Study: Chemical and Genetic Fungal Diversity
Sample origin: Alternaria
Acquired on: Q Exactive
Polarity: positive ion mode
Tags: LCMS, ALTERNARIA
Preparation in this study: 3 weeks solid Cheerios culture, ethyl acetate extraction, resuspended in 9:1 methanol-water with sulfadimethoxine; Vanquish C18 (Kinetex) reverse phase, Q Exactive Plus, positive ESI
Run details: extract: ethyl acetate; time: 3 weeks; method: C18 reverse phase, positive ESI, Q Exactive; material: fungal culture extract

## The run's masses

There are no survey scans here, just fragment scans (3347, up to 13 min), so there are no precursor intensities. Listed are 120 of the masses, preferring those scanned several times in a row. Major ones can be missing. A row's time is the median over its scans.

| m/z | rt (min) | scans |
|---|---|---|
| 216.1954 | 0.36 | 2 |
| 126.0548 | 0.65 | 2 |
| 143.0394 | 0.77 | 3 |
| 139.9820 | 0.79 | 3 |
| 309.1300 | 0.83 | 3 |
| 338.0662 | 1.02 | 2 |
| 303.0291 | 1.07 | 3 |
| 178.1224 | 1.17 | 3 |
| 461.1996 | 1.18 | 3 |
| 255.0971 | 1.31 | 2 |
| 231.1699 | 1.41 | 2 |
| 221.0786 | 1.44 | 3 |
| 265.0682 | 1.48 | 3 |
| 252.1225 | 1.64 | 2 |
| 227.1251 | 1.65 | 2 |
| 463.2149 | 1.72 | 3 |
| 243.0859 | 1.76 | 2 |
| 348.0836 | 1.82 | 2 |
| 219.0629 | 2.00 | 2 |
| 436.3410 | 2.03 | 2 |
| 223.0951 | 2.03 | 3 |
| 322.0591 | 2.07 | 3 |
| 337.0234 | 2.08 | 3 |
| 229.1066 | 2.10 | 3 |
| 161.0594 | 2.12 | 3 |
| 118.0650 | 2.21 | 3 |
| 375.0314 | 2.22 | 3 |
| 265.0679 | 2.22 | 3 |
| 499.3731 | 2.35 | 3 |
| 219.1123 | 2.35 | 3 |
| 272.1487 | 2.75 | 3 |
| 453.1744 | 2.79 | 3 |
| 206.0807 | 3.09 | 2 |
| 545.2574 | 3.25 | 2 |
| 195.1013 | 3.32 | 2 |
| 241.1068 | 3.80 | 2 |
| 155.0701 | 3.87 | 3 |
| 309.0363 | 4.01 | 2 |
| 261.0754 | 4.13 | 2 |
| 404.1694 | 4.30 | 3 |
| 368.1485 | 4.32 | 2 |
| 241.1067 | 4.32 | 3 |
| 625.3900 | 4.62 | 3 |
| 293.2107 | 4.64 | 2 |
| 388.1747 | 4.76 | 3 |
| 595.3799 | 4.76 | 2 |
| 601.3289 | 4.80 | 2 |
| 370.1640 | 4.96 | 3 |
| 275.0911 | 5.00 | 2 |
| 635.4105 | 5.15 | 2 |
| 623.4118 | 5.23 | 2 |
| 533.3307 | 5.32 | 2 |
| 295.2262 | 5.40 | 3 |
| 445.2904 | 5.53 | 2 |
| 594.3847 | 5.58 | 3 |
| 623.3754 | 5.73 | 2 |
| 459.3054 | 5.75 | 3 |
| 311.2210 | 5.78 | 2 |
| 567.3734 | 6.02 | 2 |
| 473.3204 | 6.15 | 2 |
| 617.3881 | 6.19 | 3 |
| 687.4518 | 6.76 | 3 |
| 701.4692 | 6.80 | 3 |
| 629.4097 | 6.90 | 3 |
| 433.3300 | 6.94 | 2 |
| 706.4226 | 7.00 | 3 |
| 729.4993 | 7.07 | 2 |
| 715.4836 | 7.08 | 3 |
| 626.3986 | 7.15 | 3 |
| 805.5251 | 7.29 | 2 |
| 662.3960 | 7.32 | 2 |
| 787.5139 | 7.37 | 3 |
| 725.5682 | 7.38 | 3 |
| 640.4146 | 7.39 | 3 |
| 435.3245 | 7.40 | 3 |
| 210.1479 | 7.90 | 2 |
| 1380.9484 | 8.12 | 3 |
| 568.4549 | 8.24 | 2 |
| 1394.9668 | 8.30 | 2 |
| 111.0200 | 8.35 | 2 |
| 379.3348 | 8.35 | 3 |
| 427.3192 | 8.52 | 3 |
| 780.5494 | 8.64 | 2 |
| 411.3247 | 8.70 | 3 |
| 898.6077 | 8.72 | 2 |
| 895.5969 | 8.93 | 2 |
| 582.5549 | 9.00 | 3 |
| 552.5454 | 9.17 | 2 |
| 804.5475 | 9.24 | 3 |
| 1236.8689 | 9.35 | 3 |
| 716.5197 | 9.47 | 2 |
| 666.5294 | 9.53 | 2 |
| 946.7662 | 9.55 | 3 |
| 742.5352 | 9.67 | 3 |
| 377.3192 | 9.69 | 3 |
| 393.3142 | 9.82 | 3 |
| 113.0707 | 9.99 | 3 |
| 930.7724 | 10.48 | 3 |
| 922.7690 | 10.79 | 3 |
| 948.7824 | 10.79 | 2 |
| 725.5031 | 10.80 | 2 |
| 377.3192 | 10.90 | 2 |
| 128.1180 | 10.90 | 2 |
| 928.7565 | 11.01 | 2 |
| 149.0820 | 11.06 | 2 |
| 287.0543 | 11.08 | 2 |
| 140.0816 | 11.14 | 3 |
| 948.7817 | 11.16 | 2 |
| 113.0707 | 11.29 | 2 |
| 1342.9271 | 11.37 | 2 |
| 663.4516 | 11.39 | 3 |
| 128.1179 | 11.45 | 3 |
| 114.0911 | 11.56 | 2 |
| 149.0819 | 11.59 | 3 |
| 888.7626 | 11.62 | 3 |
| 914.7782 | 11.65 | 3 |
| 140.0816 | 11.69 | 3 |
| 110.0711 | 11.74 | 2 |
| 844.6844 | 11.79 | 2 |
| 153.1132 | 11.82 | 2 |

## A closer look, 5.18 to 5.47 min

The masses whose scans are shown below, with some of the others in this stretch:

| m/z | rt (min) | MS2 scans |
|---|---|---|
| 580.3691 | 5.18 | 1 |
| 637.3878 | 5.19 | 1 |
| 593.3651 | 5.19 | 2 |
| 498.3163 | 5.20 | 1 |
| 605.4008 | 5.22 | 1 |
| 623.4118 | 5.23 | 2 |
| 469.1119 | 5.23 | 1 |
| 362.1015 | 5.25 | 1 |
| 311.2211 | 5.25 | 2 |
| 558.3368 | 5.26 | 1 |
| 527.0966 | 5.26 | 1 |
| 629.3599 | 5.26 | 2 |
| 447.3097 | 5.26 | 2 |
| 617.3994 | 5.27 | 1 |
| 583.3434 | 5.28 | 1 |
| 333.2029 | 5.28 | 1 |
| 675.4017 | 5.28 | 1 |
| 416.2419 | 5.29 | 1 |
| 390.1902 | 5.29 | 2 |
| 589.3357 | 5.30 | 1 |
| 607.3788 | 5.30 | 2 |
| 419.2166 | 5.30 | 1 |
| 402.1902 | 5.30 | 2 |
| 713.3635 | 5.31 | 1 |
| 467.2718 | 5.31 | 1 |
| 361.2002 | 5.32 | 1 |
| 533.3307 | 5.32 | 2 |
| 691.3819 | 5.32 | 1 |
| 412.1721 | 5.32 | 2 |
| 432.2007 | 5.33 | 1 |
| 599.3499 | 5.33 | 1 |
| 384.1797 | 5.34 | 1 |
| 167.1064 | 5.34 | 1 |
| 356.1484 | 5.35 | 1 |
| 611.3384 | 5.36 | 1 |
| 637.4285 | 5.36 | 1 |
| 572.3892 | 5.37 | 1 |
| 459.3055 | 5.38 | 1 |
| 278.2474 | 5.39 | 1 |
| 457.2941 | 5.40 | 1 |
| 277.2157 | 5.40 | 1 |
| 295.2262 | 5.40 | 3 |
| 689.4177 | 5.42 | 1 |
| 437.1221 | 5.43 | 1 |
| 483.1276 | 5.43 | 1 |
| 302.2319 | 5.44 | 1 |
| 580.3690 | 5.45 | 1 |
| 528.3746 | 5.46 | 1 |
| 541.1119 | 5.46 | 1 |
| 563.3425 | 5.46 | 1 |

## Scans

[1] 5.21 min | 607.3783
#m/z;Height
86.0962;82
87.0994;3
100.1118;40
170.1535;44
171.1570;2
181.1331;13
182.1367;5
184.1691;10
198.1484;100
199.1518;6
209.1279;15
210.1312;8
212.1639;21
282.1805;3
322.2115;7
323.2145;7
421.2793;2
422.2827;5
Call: Likely formula C30H50N6O7 ([M+H]+, ion C30H51N6O7+). This scan alone may not settle the call.
Peak assignments:
86.0962 = C5H12N+
100.1118 = C6H14N+
170.1535 = C10H20NO+
181.1331 = C10H17N2O+
184.1691 = C11H22NO+
198.1484 = C11H20NO2+
209.1279 = C11H17N2O2+
212.1639 = C12H22NO2+
322.2115 = C17H28N3O3+
Ranked candidates for C30H50N6O7 [M+H]+:
fusahexin, CC(C)CC1NC(=O)C(C)NC(=O)C(CC(C)C)NC(=O)C(CC(C)C)NC(=O)C2CCC3OC(C)C(NC1=O)C(=O)N32: 28%
not listed: 72%

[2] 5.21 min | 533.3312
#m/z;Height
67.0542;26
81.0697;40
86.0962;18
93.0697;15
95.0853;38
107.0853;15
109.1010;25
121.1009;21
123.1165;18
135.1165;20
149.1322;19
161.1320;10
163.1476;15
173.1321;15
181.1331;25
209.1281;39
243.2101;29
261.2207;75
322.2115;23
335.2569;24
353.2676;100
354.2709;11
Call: Mass differences fit C6H12O6 to 353.2676. Small ions: 173.1321 C13H17+, 163.1476 C12H19+, 161.1320 C12H17+, 149.1322 C11H17+, 135.1165 C10H15+, 123.1165 C9H15+, 121.1009 C9H13+, 109.1010 C8H13+, 107.0853 C8H11+, 95.0853 C7H11+, 93.0697 C7H9+, 86.0962 C5H12N+, 81.0697 C6H9+, 67.0542 C5H7+. Commonly read as 86.0962 (leucine or isoleucine immonium), though other structures fit. Ranked ion formulas (unconfirmed): C28H45N4O6+ 0.27.

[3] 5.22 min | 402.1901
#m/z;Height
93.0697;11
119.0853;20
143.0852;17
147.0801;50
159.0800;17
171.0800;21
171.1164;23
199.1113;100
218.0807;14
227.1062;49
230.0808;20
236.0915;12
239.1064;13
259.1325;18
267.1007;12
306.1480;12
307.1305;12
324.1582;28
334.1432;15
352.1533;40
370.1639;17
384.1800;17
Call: Likely formula C22H27NO6 ([M+H]+, ion C22H28NO6+).
Peak assignments:
93.0697 = C7H9+
119.0853 = C9H11+
143.0852 = C11H11+
147.0801 = C10H11O+
159.0800 = C11H11O+
171.0800 = C12H11O+
171.1164 = C13H15+
199.1113 = C14H15O+
218.0807 = C12H12NO3+
227.1062 = C15H15O2+
230.0808 = C13H12NO3+
236.0915 = C12H14NO4+
239.1064 = C16H15O2+
259.1325 = C16H19O3+
267.1007 = C17H15O3+
306.1480 = C20H20NO2+
324.1582 = C20H22NO3+ (loss of C2H6O3)
334.1432 = C21H20NO3+
352.1533 = C21H22NO4+
370.1639 = C21H24NO5+ (loss of CH4O)
384.1800 = C22H26NO5+ (loss of H2O)
Ranked candidates for C22H27NO6 [M+H]+:
Lucilactaene, CC=C(C=C(C)C=CC=CC=C(C)C(=O)C1C(O)=NC2(O)CCOC12)C(=O)OC: 32%
CC=C(C=C(C)C=CC=CC=C(C)C(=O)C12OC1C(CCO)NC2=O)C(=O)OC: 15%
not listed: 53%

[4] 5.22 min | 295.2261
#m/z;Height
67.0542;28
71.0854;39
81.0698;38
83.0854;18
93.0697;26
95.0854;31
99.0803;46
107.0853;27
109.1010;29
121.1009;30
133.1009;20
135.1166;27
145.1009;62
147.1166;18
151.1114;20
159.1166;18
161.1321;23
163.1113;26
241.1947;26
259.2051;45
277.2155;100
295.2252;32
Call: Likely formula C18H30O3 ([M+H]+, ion C18H31O3+).
Peak assignments:
67.0542 = C5H7+
71.0854 = C5H11+
81.0698 = C6H9+
83.0854 = C6H11+
93.0697 = C7H9+
95.0854 = C7H11+
99.0803 = C6H11O+
107.0853 = C8H11+
109.1010 = C8H13+
121.1009 = C9H13+
133.1009 = C10H13+
135.1166 = C10H15+
145.1009 = C11H13+
147.1166 = C11H15+
151.1114 = C10H15O+
159.1166 = C12H15+
161.1321 = C12H17+
163.1113 = C11H15O+
241.1947 = C18H25+ (loss of 3 H2O)
259.2051 = C18H27O+ (loss of 2 H2O)
277.2155 = C18H29O2+ (loss of H2O)
295.2252 = C18H31O3+ precursor

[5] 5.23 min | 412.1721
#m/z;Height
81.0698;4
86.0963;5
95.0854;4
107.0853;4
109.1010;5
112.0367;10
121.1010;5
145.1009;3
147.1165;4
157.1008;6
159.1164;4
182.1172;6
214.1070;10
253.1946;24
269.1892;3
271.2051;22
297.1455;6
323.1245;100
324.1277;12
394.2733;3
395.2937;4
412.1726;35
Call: Likely formula C21H27NO6 ([M+Na]+, ion C21H27NNaO6+).
Peak assignments:
86.0963 = C5H12N+
109.1010 = C8H13+
112.0367 = C3H7NNaO2+
121.1010 = C9H13+
147.1165 = C11H15+
157.1008 = C12H13+
159.1164 = C12H15+
182.1172 = C10H16NO2+
214.1070 = C10H16NO4+
253.1946 = C19H25+
271.2051 = C19H27O+
297.1455 = C17H22NaO3+
323.1245 = C18H20NaO4+ (loss of C3H7NO2)
412.1726 = C21H27NNaO6+ precursor

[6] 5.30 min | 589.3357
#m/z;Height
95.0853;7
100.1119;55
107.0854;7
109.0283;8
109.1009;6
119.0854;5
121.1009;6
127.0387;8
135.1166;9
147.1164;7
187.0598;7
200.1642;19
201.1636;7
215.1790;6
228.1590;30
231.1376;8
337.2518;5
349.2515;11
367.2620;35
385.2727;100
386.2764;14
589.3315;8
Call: Likely formula C33H48O9 ([M+H]+, ion C33H49O9+).
Peak assignments:
95.0853 = C7H11+
107.0854 = C8H11+
109.0283 = C6H5O2+
109.1009 = C8H13+
119.0854 = C9H11+
121.1009 = C9H13+
127.0387 = C6H7O3+
135.1166 = C10H15+
147.1164 = C11H15+
187.0598 = C8H11O5+
201.1636 = C15H21+
215.1790 = C16H23+
231.1376 = C15H19O2+
337.2518 = C24H33O+
349.2515 = C25H33O+
367.2620 = C25H35O2+
385.2727 = C25H37O3+
589.3315 = C33H49O9+ precursor

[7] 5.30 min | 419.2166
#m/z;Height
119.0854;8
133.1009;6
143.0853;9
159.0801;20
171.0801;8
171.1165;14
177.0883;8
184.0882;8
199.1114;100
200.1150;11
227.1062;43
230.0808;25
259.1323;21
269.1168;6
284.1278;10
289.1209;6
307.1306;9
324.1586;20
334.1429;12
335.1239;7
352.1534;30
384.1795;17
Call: Comes out with scan 3, and together they fit one molecule, C22H27NO6, as [M+H]+ there and [M+NH4]+ here. So this ion is probably C22H31N2O6+.
Peak assignments:
119.0854 = C9H11+
133.1009 = C10H13+
143.0853 = C11H11+
159.0801 = C11H11O+
171.0801 = C12H11O+
171.1165 = C13H15+
199.1114 = C14H15O+
227.1062 = C15H15O2+
230.0808 = C13H12NO3+
259.1323 = C16H19O3+
269.1168 = C17H17O3+
284.1278 = C17H18NO3+
289.1209 = C20H17O2+
324.1586 = C20H22NO3+
334.1429 = C21H20NO3+
335.1239 = C16H19N2O6+ (loss of C6H12)
352.1534 = C21H22NO4+
384.1795 = C22H26NO5+ (loss of H2O + NH3)
Ranked candidates for C22H27NO6 [M+NH4]+:
Lucilactaene, CC=C(C=C(C)C=CC=CC=C(C)C(=O)C1C(O)=NC2(O)CCOC12)C(=O)OC: 10%
CC=C(C=C(C)C=CC=CC=C(C)C(=O)C12OC1C(CCO)NC2=O)C(=O)OC: 3%
not listed: 87%

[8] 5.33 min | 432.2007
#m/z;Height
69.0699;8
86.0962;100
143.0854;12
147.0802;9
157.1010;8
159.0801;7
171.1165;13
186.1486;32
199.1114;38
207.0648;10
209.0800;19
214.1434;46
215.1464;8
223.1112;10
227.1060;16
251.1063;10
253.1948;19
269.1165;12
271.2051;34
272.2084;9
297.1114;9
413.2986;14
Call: Ranked ion formulas (unconfirmed): C23H30NO7+ 0.81. Under C23H30NO7+: fragment formulas: 297.1114 C18H17O4+, 271.2051 C19H27O+, 269.1165 C17H17O3+, 253.1948 C19H25+, 251.1063 C17H15O2+, 227.1060 C15H15O2+, 223.1112 C16H15O+, 214.1434 C11H20NO3+, 209.0800 C11H13O4+, 207.0648 C11H11O4+, 199.1114 C14H15O+, 186.1486 C10H20NO2+, 171.1165 C13H15+, 159.0801 C11H11O+, 157.1010 C12H13+, 147.0802 C10H11O+, 143.0854 C11H11+, 69.0699 C5H9+.

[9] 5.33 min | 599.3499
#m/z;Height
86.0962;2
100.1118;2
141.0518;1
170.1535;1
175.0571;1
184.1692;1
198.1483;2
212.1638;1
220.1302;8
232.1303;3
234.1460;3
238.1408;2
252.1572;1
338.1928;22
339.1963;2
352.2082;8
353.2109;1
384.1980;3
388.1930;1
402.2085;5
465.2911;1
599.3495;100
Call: Small ions: 170.1535 C10H20NO+, 100.1118 C6H14N+, 86.0962 C5H12N+.

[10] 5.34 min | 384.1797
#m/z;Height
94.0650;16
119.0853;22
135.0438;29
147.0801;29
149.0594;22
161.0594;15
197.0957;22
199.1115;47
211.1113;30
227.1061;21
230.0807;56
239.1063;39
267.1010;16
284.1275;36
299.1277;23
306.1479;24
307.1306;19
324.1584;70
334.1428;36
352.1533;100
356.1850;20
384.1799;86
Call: Comes out with scan 3, and the two masses fit one molecule, C22H27NO6, as [M+H]+ there and [M+H-H2O]+ here. That would make the ion C22H26NO5+.
Peak assignments:
94.0650 = C6H8N+
119.0853 = C9H11+
135.0438 = C8H7O2+
147.0801 = C10H11O+
149.0594 = C9H9O2+
161.0594 = C10H9O2+
197.0957 = C14H13O+
199.1115 = C14H15O+
211.1113 = C15H15O+
227.1061 = C15H15O2+
230.0807 = C13H12NO3+
239.1063 = C16H15O2+
267.1010 = C17H15O3+
284.1275 = C17H18NO3+
299.1277 = C18H19O4+ (loss of C4H7NO)
306.1479 = C20H20NO2+ (loss of C2H6O3)
324.1584 = C20H22NO3+ (loss of C2H4O2)
334.1428 = C21H20NO3+
352.1533 = C21H22NO4+ (loss of CH4O)
356.1850 = C21H26NO4+ (loss of CO)
384.1799 = C22H26NO5+ precursor

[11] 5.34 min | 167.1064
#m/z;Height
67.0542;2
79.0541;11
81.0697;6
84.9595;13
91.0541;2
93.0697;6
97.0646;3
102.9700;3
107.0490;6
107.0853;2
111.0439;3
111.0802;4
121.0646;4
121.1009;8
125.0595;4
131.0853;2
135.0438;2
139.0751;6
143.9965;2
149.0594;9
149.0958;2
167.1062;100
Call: Likely formula C10H14O2 ([M+H]+, ion C10H15O2+).
Peak assignments:
67.0542 = C5H7+
79.0541 = C6H7+ (loss of C4H8O2)
81.0697 = C6H9+ (loss of C4H6O2)
91.0541 = C7H7+ (loss of C3H8O2)
93.0697 = C7H9+ (loss of C3H6O2)
97.0646 = C6H9O+ (loss of C4H6O)
107.0490 = C7H7O+ (loss of C3H8O)
107.0853 = C8H11+ (loss of C2H4O2)
111.0439 = C6H7O2+ (loss of C4H8)
111.0802 = C7H11O+ (loss of C3H4O)
121.0646 = C8H9O+ (loss of C2H6O)
121.1009 = C9H13+ (loss of CH2O2)
125.0595 = C7H9O2+ (loss of C3H6)
131.0853 = C10H11+ (loss of 2 H2O)
139.0751 = C8H11O2+ (loss of C2H4)
149.0958 = C10H13O+ (loss of H2O)
167.1062 = C10H15O2+ precursor
Ranked candidates for C10H14O2 [M+H]+:
Perillic acid, C=C(C)C1CC=C(C(=O)O)CC1: 20%
myrtenic acid, CC1(C)C2CC=C(C(=O)O)C1C2: 6%
not listed: 74%

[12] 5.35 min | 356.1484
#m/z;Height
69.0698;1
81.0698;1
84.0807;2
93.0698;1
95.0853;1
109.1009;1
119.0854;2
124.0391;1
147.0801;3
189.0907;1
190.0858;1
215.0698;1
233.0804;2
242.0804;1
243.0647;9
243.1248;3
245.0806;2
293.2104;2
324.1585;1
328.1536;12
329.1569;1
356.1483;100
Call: Best ion formula, uncertain: C20H22NO5+.
Peak assignments:
69.0698 = C5H9+
81.0698 = C6H9+
84.0807 = C5H10N+
93.0698 = C7H9+
95.0853 = C7H11+
109.1009 = C8H13+
119.0854 = C9H11+
124.0391 = C6H6NO2+
147.0801 = C10H11O+
189.0907 = C12H13O2+
190.0858 = C11H12NO2+
215.0698 = C13H11O3+
233.0804 = C13H13O4+
242.0804 = C14H12NO3+
243.0647 = C14H11O4+
243.1248 = C15H17NO2+•
245.0806 = C14H13O4+
328.1536 = C19H22NO4+ (loss of CO)
356.1483 = C20H22NO5+ precursor

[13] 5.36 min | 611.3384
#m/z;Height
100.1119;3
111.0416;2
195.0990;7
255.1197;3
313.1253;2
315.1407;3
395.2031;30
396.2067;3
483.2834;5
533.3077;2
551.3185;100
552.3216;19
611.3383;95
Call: Likely formula C30H52O11 ([M+Na]+, ion C30H52NaO11+).
Peak assignments:
195.0990 = C9H16NaO3+
395.2031 = C19H32NaO7+
551.3185 = C28H48NaO9+ (loss of C2H4O2)
611.3383 = C30H52NaO11+ precursor

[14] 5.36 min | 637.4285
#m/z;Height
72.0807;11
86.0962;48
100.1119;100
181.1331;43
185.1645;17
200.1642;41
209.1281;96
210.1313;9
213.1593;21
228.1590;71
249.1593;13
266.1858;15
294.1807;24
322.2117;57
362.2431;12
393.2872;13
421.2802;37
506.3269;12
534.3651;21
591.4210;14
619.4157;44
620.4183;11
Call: Small ions: 100.1119 C6H14N+, 86.0962 C5H12N+, 72.0807 C4H10N+. Commonly read as 86.0962 (leucine or isoleucine immonium), though other structures fit.

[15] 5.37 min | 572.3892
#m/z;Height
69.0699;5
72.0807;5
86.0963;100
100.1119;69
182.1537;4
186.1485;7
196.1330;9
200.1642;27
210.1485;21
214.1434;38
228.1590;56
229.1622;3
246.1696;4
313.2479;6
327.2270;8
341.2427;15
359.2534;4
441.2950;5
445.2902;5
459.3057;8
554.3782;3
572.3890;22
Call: Likely formula C29H53N3O8 ([M+H]+, ion C29H54N3O8+).
Peak assignments:
69.0699 = C5H9+
72.0807 = C4H10N+
86.0963 = C5H12N+
100.1119 = C6H14N+
182.1537 = C11H20NO+
186.1485 = C10H20NO2+
196.1330 = C11H18NO2+
200.1642 = C11H22NO2+
210.1485 = C12H20NO2+
214.1434 = C11H20NO3+
228.1590 = C12H22NO3+
313.2479 = C17H33N2O3+
327.2270 = C17H31N2O4+
341.2427 = C18H33N2O4+
359.2534 = C18H35N2O5+
441.2950 = C23H41N2O6+
445.2902 = C22H41N2O7+
459.3057 = C23H43N2O7+
572.3890 = C29H54N3O8+ precursor

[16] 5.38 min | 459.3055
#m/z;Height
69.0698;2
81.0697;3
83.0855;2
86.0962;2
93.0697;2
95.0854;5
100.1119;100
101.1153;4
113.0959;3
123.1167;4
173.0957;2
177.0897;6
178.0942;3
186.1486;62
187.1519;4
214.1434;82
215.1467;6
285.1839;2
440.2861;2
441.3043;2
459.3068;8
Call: Small ions: 100.1119 C6H14N+, 95.0854 C7H11+. Ranked ion formulas (unconfirmed): C23H43N2O7+ 0.28.

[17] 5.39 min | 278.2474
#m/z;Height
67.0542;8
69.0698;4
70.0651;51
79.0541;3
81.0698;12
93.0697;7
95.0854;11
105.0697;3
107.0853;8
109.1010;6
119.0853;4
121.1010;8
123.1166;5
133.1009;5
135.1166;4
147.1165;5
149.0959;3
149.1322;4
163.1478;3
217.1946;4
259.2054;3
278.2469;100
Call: Likely formula C18H31NO ([M+H]+, ion C18H32NO+).
Peak assignments:
67.0542 = C5H7+
69.0698 = C5H9+
70.0651 = C4H8N+
79.0541 = C6H7+
81.0698 = C6H9+
93.0697 = C7H9+
95.0854 = C7H11+
105.0697 = C8H9+
107.0853 = C8H11+
109.1010 = C8H13+
119.0853 = C9H11+
121.1010 = C9H13+
123.1166 = C9H15+
133.1009 = C10H13+
135.1166 = C10H15+
147.1165 = C11H15+
149.0959 = C10H13O+
149.1322 = C11H17+
163.1478 = C12H19+
217.1946 = C16H25+ (loss of C2H7NO)
278.2469 = C18H32NO+ precursor

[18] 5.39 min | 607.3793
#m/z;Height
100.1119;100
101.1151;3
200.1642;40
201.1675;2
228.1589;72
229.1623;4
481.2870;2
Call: Best ion formula, uncertain: C30H51N6O7+. This scan alone may not settle the call.
Peak assignments:
100.1119 = C6H14N+
200.1642 = C11H22NO2+
228.1589 = C12H22NO3+
Ranked candidates for C30H50N6O7 [M+H]+:
fusahexin, CC(C)CC1NC(=O)C(C)NC(=O)C(CC(C)C)NC(=O)C(CC(C)C)NC(=O)C2CCC3OC(C)C(NC1=O)C(=O)N32: 24%
not listed: 76%

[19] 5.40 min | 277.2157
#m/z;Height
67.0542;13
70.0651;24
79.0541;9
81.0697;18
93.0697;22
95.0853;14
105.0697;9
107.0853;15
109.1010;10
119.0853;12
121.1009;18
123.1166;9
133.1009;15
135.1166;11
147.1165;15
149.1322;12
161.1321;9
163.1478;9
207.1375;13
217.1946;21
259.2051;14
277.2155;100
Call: Elutes with scan 4, and the two masses fit one molecule, C18H30O3, as [M+H]+ there and [M+H-H2O]+ here. Going by this scan only: Mass differences fit H2O to 259.2051, C2H4O2 to 217.1946. Small ions: 163.1478 C12H19+, 161.1321 C12H17+, 149.1322 C11H17+, 147.1165 C11H15+, 135.1166 C10H15+, 133.1009 C10H13+, 123.1166 C9H15+, 121.1009 C9H13+, 119.0853 C9H11+, 109.1010 C8H13+, 107.0853 C8H11+, 105.0697 C8H9+, 95.0853 C7H11+, 93.0697 C7H9+, 81.0697 C6H9+, 79.0541 C6H7+, 70.0651 C4H8N+, 67.0542 C5H7+. Commonly read as 70.0651 (proline immonium), though other structures fit.

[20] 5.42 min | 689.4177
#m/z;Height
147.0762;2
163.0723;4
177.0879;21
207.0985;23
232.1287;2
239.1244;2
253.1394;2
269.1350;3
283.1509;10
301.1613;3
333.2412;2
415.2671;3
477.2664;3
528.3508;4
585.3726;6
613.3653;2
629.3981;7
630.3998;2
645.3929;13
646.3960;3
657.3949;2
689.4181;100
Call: Mass differences fit C2H4O2 to 629.3981. Small ions: 147.0762 C5H11N2O3+.

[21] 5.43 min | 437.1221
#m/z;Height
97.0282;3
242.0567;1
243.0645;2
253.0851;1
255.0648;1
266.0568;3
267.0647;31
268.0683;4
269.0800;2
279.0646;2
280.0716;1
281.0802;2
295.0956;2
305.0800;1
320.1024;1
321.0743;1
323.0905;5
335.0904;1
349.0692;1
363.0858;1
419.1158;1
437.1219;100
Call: Ion formula C24H21O8+; adduct and structure open.
Peak assignments:
97.0282 = C5H5O2+
243.0645 = C14H11O4+
267.0647 = C16H11O4+
269.0800 = C16H13O4+
279.0646 = C17H11O4+
281.0802 = C17H13O4+
295.0956 = C18H15O4+
323.0905 = C19H15O5+
363.0858 = C21H15O6+ (loss of C3H6O2)
437.1219 = C24H21O8+ precursor

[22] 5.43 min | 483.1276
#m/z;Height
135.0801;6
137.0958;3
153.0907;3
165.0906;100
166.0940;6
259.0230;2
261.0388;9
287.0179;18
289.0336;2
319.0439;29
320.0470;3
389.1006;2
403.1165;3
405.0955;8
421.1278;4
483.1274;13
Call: Level 4: C25H23O10+.
Peak assignments:
135.0801 = C9H11O+
165.0906 = C10H13O2+
261.0388 = C13H9O6+
319.0439 = C15H11O8+
405.0955 = C23H17O7+ (loss of C2H6O3)
421.1278 = C24H21O7+ (loss of CH2O3)
483.1274 = C25H23O10+ precursor

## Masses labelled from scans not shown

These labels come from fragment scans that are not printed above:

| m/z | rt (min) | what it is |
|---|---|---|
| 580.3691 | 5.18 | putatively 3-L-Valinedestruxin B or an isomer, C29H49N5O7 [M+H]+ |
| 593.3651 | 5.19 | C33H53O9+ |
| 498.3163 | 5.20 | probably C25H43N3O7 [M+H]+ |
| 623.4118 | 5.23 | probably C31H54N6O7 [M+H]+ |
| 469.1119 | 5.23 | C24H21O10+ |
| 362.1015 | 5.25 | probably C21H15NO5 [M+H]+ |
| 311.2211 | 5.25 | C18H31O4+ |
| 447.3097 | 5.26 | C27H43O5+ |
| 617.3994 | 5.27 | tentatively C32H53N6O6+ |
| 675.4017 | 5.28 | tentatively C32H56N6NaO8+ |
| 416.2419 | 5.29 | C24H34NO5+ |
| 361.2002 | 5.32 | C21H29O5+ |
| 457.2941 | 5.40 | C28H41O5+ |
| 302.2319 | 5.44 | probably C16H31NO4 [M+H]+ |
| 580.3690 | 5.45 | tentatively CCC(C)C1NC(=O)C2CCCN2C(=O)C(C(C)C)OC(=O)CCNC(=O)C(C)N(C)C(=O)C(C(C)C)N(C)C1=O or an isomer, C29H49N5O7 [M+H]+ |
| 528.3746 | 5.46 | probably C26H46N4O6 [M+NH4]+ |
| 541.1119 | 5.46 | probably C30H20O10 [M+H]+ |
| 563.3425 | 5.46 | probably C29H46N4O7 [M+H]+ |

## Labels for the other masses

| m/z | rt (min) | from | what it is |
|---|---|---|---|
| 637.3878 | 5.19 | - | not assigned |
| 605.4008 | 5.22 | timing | probably [M+H-H2O]+ of the molecule that gives 623.4118 (C31H54N6O7) |
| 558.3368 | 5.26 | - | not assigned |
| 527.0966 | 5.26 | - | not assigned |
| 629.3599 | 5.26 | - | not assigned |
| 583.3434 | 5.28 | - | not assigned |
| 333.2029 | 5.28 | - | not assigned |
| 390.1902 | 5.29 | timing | probably [M+H]+ of the molecule that gives 412.1721 (C21H27NO6) |
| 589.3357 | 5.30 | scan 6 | probably C33H48O9 [M+H]+ |
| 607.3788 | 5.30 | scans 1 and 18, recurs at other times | probably C30H50N6O7 [M+H]+ (perhaps background, or a peak's tail) |
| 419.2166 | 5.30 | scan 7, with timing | probably [M+NH4]+ of the molecule that gives 402.1902 (C22H27NO6) |
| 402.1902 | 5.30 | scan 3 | probably C22H27NO6 [M+H]+ |
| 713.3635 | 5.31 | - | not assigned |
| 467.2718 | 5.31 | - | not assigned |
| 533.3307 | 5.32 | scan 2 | not assigned |
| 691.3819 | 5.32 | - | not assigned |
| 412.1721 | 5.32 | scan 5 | probably C21H27NO6 [M+Na]+ |
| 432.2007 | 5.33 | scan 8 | not assigned |
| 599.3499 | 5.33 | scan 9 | not assigned |
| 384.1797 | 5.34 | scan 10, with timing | probably [M+H-H2O]+ of the molecule that gives 402.1902 (C22H27NO6) |
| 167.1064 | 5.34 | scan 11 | probably C10H14O2 [M+H]+ |
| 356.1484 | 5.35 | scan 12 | tentatively C20H22NO5+ |
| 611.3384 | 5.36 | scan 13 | probably C30H52O11 [M+Na]+ |
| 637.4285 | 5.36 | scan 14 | not assigned |
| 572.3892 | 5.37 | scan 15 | probably C29H53N3O8 [M+H]+ |
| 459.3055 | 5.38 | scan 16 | not assigned |
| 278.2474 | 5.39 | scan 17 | probably C18H31NO [M+H]+ |
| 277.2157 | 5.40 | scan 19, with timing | probably [M+H-H2O]+ of the molecule that gives 295.2262 (C18H30O3) |
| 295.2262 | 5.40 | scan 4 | probably C18H30O3 [M+H]+ |
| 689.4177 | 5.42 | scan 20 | not assigned |
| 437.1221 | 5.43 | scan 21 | C24H21O8+ |
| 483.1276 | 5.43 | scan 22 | C25H23O10+ |

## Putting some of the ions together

- At 5.23 min, 2 masses probably come from one molecule, C31H54N6O7: 623.4118 [M+H]+ and 605.4008 [M+H-H2O]+.
- At 5.30 min, 3 masses probably come from one molecule, C22H27NO6: 402.1902 [M+H]+, 419.2166 [M+NH4]+ and 384.1797 [M+H-H2O]+.
- At 5.32 min, 2 masses probably come from one molecule, C21H27NO6: 412.1721 [M+Na]+ and 390.1902 [M+H]+.
- At 5.40 min, 2 masses probably come from one molecule, C18H30O3: 295.2262 [M+H]+ and 277.2157 [M+H-H2O]+.